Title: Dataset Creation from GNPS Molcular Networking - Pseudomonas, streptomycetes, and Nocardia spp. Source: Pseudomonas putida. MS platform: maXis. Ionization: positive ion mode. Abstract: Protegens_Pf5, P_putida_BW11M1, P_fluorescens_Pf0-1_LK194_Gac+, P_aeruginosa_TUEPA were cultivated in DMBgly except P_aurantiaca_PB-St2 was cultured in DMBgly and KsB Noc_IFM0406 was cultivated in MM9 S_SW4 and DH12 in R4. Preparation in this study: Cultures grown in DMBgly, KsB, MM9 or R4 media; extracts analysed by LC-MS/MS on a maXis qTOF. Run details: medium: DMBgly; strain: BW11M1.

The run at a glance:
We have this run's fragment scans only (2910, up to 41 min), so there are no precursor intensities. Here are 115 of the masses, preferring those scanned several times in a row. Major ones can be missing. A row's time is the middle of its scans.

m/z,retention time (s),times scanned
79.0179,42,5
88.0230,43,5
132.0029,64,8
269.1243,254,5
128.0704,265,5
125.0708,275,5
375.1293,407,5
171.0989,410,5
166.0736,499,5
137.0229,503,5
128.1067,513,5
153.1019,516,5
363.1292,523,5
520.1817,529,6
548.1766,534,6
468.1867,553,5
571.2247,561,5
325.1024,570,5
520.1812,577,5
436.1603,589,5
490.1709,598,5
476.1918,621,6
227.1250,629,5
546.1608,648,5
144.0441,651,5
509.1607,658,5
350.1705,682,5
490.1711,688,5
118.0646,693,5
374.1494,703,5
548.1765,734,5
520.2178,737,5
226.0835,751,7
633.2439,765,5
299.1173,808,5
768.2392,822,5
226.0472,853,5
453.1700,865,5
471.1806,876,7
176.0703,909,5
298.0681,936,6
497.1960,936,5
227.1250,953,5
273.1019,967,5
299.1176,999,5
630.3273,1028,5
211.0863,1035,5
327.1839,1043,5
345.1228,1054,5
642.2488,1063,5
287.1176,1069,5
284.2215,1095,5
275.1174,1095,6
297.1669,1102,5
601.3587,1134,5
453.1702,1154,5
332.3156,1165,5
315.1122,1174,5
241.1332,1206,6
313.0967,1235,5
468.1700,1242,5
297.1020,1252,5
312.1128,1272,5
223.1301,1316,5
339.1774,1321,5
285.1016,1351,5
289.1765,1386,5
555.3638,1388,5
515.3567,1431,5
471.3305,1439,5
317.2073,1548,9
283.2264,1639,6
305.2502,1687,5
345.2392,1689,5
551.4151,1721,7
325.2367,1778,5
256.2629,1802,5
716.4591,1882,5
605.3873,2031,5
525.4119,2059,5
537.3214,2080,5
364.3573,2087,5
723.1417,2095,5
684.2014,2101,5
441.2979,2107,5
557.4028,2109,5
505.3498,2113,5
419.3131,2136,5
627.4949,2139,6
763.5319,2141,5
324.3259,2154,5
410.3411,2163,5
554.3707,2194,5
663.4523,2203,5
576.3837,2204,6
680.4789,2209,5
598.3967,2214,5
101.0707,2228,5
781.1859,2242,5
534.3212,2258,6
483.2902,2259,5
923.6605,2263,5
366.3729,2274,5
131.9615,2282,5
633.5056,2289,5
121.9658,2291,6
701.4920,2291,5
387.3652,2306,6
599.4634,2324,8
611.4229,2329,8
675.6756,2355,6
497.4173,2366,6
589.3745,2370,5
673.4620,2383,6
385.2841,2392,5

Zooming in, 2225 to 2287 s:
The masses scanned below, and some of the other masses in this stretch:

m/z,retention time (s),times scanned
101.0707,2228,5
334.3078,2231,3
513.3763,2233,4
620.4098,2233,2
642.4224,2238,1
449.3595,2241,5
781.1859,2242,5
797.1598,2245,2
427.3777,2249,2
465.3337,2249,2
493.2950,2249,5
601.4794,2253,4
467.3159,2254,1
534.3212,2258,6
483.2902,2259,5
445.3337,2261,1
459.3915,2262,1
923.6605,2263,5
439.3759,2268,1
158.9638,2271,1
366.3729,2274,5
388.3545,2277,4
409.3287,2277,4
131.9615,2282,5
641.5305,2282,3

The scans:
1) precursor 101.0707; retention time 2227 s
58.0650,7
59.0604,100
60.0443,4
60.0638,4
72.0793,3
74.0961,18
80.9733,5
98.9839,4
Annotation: Ion C4H9N2O+, likely [M+H]+ of C4H8N2O; structure open. Estimated probability 0.95.
Peak formulas, by exact mass: 60.0443: C2H6NO+ (C2H3N lost); 59.0604: C2H7N2+ (C2H2O lost); 58.0650: C3H8N+ (HNCO lost)

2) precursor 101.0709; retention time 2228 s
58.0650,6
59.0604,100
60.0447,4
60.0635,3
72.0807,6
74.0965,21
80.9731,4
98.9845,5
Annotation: Ion C4H9N2O+, likely [M+H]+ of C4H8N2O; structure open. Estimated probability 0.95.
Peak formulas, by exact mass: 60.0447: C2H6NO+ (C2H3N lost); 59.0604: C2H7N2+ (C2H2O lost); 58.0650: C3H8N+ (HNCO lost)

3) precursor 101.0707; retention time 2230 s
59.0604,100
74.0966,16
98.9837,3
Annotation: Ion C4H9N2O+, likely [M+H]+ of C4H8N2O; structure open. Estimated probability 0.95.
Peak formulas, by exact mass: 59.0604: C2H7N2+ (C2H2O lost)

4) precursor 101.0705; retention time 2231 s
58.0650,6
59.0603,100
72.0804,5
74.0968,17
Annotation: Ion C4H9N2O+, likely [M+H]+ of C4H8N2O; structure open. Estimated probability 0.95.
Peak formulas, by exact mass: 59.0603: C2H7N2+ (C2H2O lost); 58.0650: C3H8N+ (HNCO lost)

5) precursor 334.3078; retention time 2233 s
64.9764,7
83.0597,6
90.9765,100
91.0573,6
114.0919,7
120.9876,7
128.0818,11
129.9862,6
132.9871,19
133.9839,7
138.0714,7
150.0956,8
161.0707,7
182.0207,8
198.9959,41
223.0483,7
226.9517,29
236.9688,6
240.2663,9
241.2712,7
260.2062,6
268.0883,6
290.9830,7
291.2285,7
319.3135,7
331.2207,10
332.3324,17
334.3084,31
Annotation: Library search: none. No formula scored well. Small ions: 128.0818 C5H10N3O+, 114.0919 C6H12NO+.

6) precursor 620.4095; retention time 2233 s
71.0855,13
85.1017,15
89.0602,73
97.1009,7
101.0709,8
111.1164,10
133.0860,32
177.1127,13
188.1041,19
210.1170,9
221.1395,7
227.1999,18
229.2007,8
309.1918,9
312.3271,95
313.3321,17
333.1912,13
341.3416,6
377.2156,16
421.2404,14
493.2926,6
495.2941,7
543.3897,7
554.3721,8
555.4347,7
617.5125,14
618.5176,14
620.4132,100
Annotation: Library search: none. No formula scored well. Small ions: 133.0860 C6H13O3+, 111.1164 C8H15+, 101.0709 C4H9N2O+, 97.1009 C7H13+, 89.0602 C4H9O2+, 85.1017 C6H13+, 71.0855 C5H11+.

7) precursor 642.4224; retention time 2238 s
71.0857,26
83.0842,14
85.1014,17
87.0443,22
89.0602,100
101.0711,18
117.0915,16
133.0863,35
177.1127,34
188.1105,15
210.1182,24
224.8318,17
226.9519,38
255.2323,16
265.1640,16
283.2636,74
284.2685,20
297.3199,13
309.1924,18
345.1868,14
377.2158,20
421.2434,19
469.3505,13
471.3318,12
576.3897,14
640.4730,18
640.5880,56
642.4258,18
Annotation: Ion formula probably C31H64NO10S+. Estimated probability 0.58.
Structure candidates for C31H60O10S [M+NH4]+, most likely first: CC(=O)SCCCCCCCCCCCOCCOCCOCCOCCOCCOCCOCC(=O)OC(C)(C)C (32%); other (68%)
Peak formulas, by exact mass: 642.4258: precursor; 421.2434: C20H37O9+; 309.1924: C14H29O7+; 283.2636: C18H35O2+; 265.1640: C12H25O6+; 255.2323: C16H31O2+; 188.1105: C9H18NOS+; 177.1127: C8H17O4+; 133.0863: C6H13O3+; 117.0915: C6H13O2+; 89.0602: C4H9O2+; 87.0443: C4H7O2+; 85.1014: C6H13+; 71.0857: C5H11+

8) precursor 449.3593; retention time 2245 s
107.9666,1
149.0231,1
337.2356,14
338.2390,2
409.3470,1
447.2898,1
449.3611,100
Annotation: Ion C26H50NaO4+, likely [M+Na]+ of C26H50O4; structure open. Estimated probability 0.97. Likely class: Fatty Acyls.
Structure candidates for C26H50O4 [M+Na]+, most likely first: bis (2ethylhexyl) sebacate, CCCCC(CC)COC(=O)CCCCCCCCC(=O)OCC(CC)CCCC (19%); Dioctyl sebacate, CCCCCCCCOC(=O)CCCCCCCCC(=O)OCCCCCCCC (10%); bis(6-methylheptyl) decanedioate, CC(C)CCCCCOC(=O)CCCCCCCCC(=O)OCCCCCC(C)C (8%); other (63%)
Peak formulas, by exact mass: 449.3611: precursor; 337.2356: C18H34NaO4+

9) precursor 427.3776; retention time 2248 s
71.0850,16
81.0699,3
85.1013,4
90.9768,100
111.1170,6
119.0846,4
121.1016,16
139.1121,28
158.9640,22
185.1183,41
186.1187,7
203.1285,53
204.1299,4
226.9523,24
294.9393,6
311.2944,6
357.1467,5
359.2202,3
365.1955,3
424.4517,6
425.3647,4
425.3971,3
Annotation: Ion C26H51O4+, likely [M+H]+ of C26H50O4; structure open. Estimated probability 0.97. Likely class: Fatty Acyls.
Structure candidates for C26H50O4 [M+H]+, most likely first: Dioctyl sebacate, CCCCCCCCOC(=O)CCCCCCCCC(=O)OCCCCCCCC (18%); bis (2ethylhexyl) sebacate, CCCCC(CC)COC(=O)CCCCCCCCC(=O)OCC(CC)CCCC (10%); bis(2,2,4-trimethylpentyl) decanedioate, CC(C)CC(C)(C)COC(=O)CCCCCCCCC(=O)OCC(C)(C)CC(C)C (6%); bis(6-methylheptyl) decanedioate, CC(C)CCCCCOC(=O)CCCCCCCCC(=O)OCCCCCC(C)C (4%); other (62%)
Peak formulas, by exact mass: 311.2944: C20H39O2+; 203.1285: C10H19O4+; 185.1183: C10H17O3+; 139.1121: C9H15O+; 121.1016: C9H13+; 111.1170: C8H15+; 85.1013: C6H13+; 71.0850: C5H11+

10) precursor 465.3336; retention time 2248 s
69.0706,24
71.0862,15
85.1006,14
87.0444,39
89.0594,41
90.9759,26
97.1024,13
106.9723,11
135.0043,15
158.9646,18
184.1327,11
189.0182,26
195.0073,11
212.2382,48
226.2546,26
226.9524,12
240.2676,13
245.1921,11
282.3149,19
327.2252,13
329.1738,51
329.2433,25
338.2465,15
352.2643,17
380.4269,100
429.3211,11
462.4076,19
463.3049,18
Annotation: Appears at about the same time as scan 9, and the two masses fit one molecule, C26H50O4, as [M+H]+ there and [M+K]+ here. From this scan alone: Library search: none. No formula scored well. Small ions: 89.0594 C4H9O2+, 87.0444 C4H7O2+, 71.0862 C5H11+, 69.0706 C5H9+.

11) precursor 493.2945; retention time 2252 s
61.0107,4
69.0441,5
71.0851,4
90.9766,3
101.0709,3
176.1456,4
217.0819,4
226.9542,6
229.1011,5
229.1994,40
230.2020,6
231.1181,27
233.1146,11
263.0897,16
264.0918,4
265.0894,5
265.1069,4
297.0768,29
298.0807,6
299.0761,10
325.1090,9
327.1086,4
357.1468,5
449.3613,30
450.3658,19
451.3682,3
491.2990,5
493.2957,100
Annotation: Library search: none. No formula scored well. Small ions: 101.0709 C4H9N2O+, 71.0851 C5H11+.

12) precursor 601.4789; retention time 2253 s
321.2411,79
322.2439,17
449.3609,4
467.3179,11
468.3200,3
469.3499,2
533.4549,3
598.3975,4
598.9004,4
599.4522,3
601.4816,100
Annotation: Ion C36H66NaO5+, likely [M+Na]+ of C36H66O5; structure open. Estimated probability 0.71.
Structure candidates for C36H66O5 [M+Na]+, most likely first: CCCCCCC(O)CC=CCCCCCCCC(=O)OC(=O)CCCCCCCC=CCC(O)CCCCCC (7%); 12-[(12R)-12-hydroxyoctadec-9-enoyl]oxyoctadec-2-enoic acid, CCCCCCC(O)CC=CCCCCCCCC(=O)OC(CCCCCC)CCCCCCCCC=CC(=O)O (6%); other (87%)
Peak formulas, by exact mass: 601.4816: precursor; 449.3609: C26H50NaO4+; 321.2411: C18H34NaO3+

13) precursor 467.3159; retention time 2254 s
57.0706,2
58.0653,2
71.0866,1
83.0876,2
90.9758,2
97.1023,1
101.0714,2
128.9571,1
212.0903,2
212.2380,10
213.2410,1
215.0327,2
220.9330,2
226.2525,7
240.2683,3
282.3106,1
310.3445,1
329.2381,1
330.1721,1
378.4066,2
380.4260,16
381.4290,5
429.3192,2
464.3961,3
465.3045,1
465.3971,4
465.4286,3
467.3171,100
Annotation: Ion formula probably C30H43O4+. May be an in-source fragment.

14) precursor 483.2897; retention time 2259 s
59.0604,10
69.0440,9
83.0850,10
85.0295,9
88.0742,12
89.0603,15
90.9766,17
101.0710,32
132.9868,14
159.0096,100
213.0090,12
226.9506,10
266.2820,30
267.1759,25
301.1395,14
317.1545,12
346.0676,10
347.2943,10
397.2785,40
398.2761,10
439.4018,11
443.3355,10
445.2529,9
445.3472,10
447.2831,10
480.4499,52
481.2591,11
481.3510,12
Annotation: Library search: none. No formula scored well. Small ions: 101.0710 C4H9N2O+, 89.0603 C4H9O2+, 59.0604 C2H7N2+.

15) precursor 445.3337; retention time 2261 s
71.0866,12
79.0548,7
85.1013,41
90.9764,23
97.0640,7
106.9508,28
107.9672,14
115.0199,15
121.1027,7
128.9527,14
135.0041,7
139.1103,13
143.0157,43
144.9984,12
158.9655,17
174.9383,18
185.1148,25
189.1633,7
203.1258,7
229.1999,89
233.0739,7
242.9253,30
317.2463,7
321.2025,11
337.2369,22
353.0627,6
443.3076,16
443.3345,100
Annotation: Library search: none. No formula scored well. Small ions: 85.1013 C6H13+, 79.0548 C6H7+.

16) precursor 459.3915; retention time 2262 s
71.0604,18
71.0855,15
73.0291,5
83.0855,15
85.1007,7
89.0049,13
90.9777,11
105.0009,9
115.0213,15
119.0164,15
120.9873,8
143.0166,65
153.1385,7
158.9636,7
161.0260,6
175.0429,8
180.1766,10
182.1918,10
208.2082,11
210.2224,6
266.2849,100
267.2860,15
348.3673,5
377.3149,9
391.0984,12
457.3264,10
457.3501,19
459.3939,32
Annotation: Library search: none. No formula scored well. Small ions: 153.1385 C9H17N2+, 83.0855 C6H11+, 73.0291 C3H5O2+, 71.0855 C5H11+, 71.0604 C3H7N2+.

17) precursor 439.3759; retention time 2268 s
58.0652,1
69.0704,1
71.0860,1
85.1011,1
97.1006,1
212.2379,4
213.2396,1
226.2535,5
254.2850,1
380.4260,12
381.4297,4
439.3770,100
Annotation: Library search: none. No formula scored well. Small ions: 85.1011 C6H13+, 71.0860 C5H11+, 69.0704 C5H9+.

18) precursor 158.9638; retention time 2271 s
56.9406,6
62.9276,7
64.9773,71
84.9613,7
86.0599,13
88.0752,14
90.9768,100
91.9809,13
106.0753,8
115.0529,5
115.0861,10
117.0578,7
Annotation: Likely salt cluster ion. This scan alone may not settle the call. Estimated probability 0.78.

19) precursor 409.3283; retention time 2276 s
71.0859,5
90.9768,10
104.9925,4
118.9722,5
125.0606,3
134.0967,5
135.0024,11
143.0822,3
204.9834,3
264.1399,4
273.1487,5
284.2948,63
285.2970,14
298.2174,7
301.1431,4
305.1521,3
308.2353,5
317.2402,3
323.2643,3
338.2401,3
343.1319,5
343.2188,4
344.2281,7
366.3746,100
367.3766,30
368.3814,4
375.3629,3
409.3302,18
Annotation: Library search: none. No formula scored well. Small ions: 134.0967 C9H12N+, 71.0859 C5H11+.

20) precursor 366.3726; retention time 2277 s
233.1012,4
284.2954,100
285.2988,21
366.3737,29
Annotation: [M+H]+ of C24H47NO; a weak lead is N-cyclohexyloctadecanamide, CCCCCCCCCCCCCCCCCC(=O)NC1CCCCC1 or something close to it. Estimated probability 0.66.
Peak formulas, by exact mass: 366.3737: precursor; 284.2954: C18H38NO+ (C6H10 lost)

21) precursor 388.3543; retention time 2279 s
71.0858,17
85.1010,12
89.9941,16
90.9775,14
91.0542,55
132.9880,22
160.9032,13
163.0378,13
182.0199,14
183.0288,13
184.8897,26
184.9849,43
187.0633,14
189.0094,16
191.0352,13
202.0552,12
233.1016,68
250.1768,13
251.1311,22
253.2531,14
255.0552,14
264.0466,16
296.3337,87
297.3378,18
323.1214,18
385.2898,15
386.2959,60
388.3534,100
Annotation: Elutes with scan 20, and the two masses fit one molecule, C24H47NO, as [M+H]+ there and [M+Na]+ here. So this ion is probably C24H47NNaO+.

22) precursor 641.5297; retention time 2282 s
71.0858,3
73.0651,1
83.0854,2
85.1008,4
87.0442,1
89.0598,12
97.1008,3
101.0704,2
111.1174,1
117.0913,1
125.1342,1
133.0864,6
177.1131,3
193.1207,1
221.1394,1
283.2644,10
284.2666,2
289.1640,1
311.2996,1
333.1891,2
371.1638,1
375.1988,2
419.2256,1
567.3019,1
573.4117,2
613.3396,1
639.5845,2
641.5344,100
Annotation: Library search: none. No formula scored well. Small ions: 133.0864 C6H13O3+, 117.0913 C6H13O2+, 111.1174 C8H15+, 97.1008 C7H13+, 89.0598 C4H9O2+, 87.0442 C4H7O2+, 85.1008 C6H13+, 83.0854 C6H11+, 73.0651 C4H9O+, 71.0858 C5H11+.

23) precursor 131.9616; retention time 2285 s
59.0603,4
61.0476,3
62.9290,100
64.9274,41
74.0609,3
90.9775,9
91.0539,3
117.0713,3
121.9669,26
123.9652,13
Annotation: Likely inorganic or metal-containing ion. Estimated probability 0.80.

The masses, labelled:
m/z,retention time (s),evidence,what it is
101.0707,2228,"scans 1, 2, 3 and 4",probably C4H8N2O [M+H]+
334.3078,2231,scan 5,not assigned
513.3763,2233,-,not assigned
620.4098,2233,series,"likely a PEG-type polymer or detergent, one of a series with steps of C2H4O"
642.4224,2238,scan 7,"tentatively C31H64NO10S+, in a PEG-type series, so probably a contaminant"
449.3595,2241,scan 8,probably C26H50O4 [M+Na]+
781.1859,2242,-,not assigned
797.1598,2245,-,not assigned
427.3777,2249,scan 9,probably C26H50O4 [M+H]+
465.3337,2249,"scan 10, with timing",probably [M+K]+ of the molecule that gives 427.3777 (C26H50O4)
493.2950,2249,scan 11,not assigned
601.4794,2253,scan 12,probably C36H66O5 [M+Na]+
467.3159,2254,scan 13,tentatively C30H43O4+
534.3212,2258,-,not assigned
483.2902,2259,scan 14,not assigned
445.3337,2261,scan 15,not assigned
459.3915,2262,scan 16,not assigned
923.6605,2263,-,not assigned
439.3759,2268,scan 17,not assigned
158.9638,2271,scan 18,probably a salt cluster ion
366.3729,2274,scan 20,"tentatively N-cyclohexyloctadecanamide or an isomer, C24H47NO [M+H]+, usually a lab contaminant"
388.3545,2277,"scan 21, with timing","probably [M+Na]+ of the molecule that gives 366.3729 (tentatively N-cyclohexyloctadecanamide or an isomer), usually a lab contaminant"
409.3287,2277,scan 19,not assigned
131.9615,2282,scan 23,probably an inorganic or metal-containing ion
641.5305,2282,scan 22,not assigned

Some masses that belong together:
- At 2249 s, 2 masses probably come from one molecule, C26H50O4: 427.3777 [M+H]+ and 465.3337 [M+K]+.
- At 2274 s, 2 masses probably come from one molecule, tentatively N-cyclohexyloctadecanamide or an isomer (C24H47NO), usually a lab contaminant: 366.3729 [M+H]+ and 388.3545 [M+Na]+.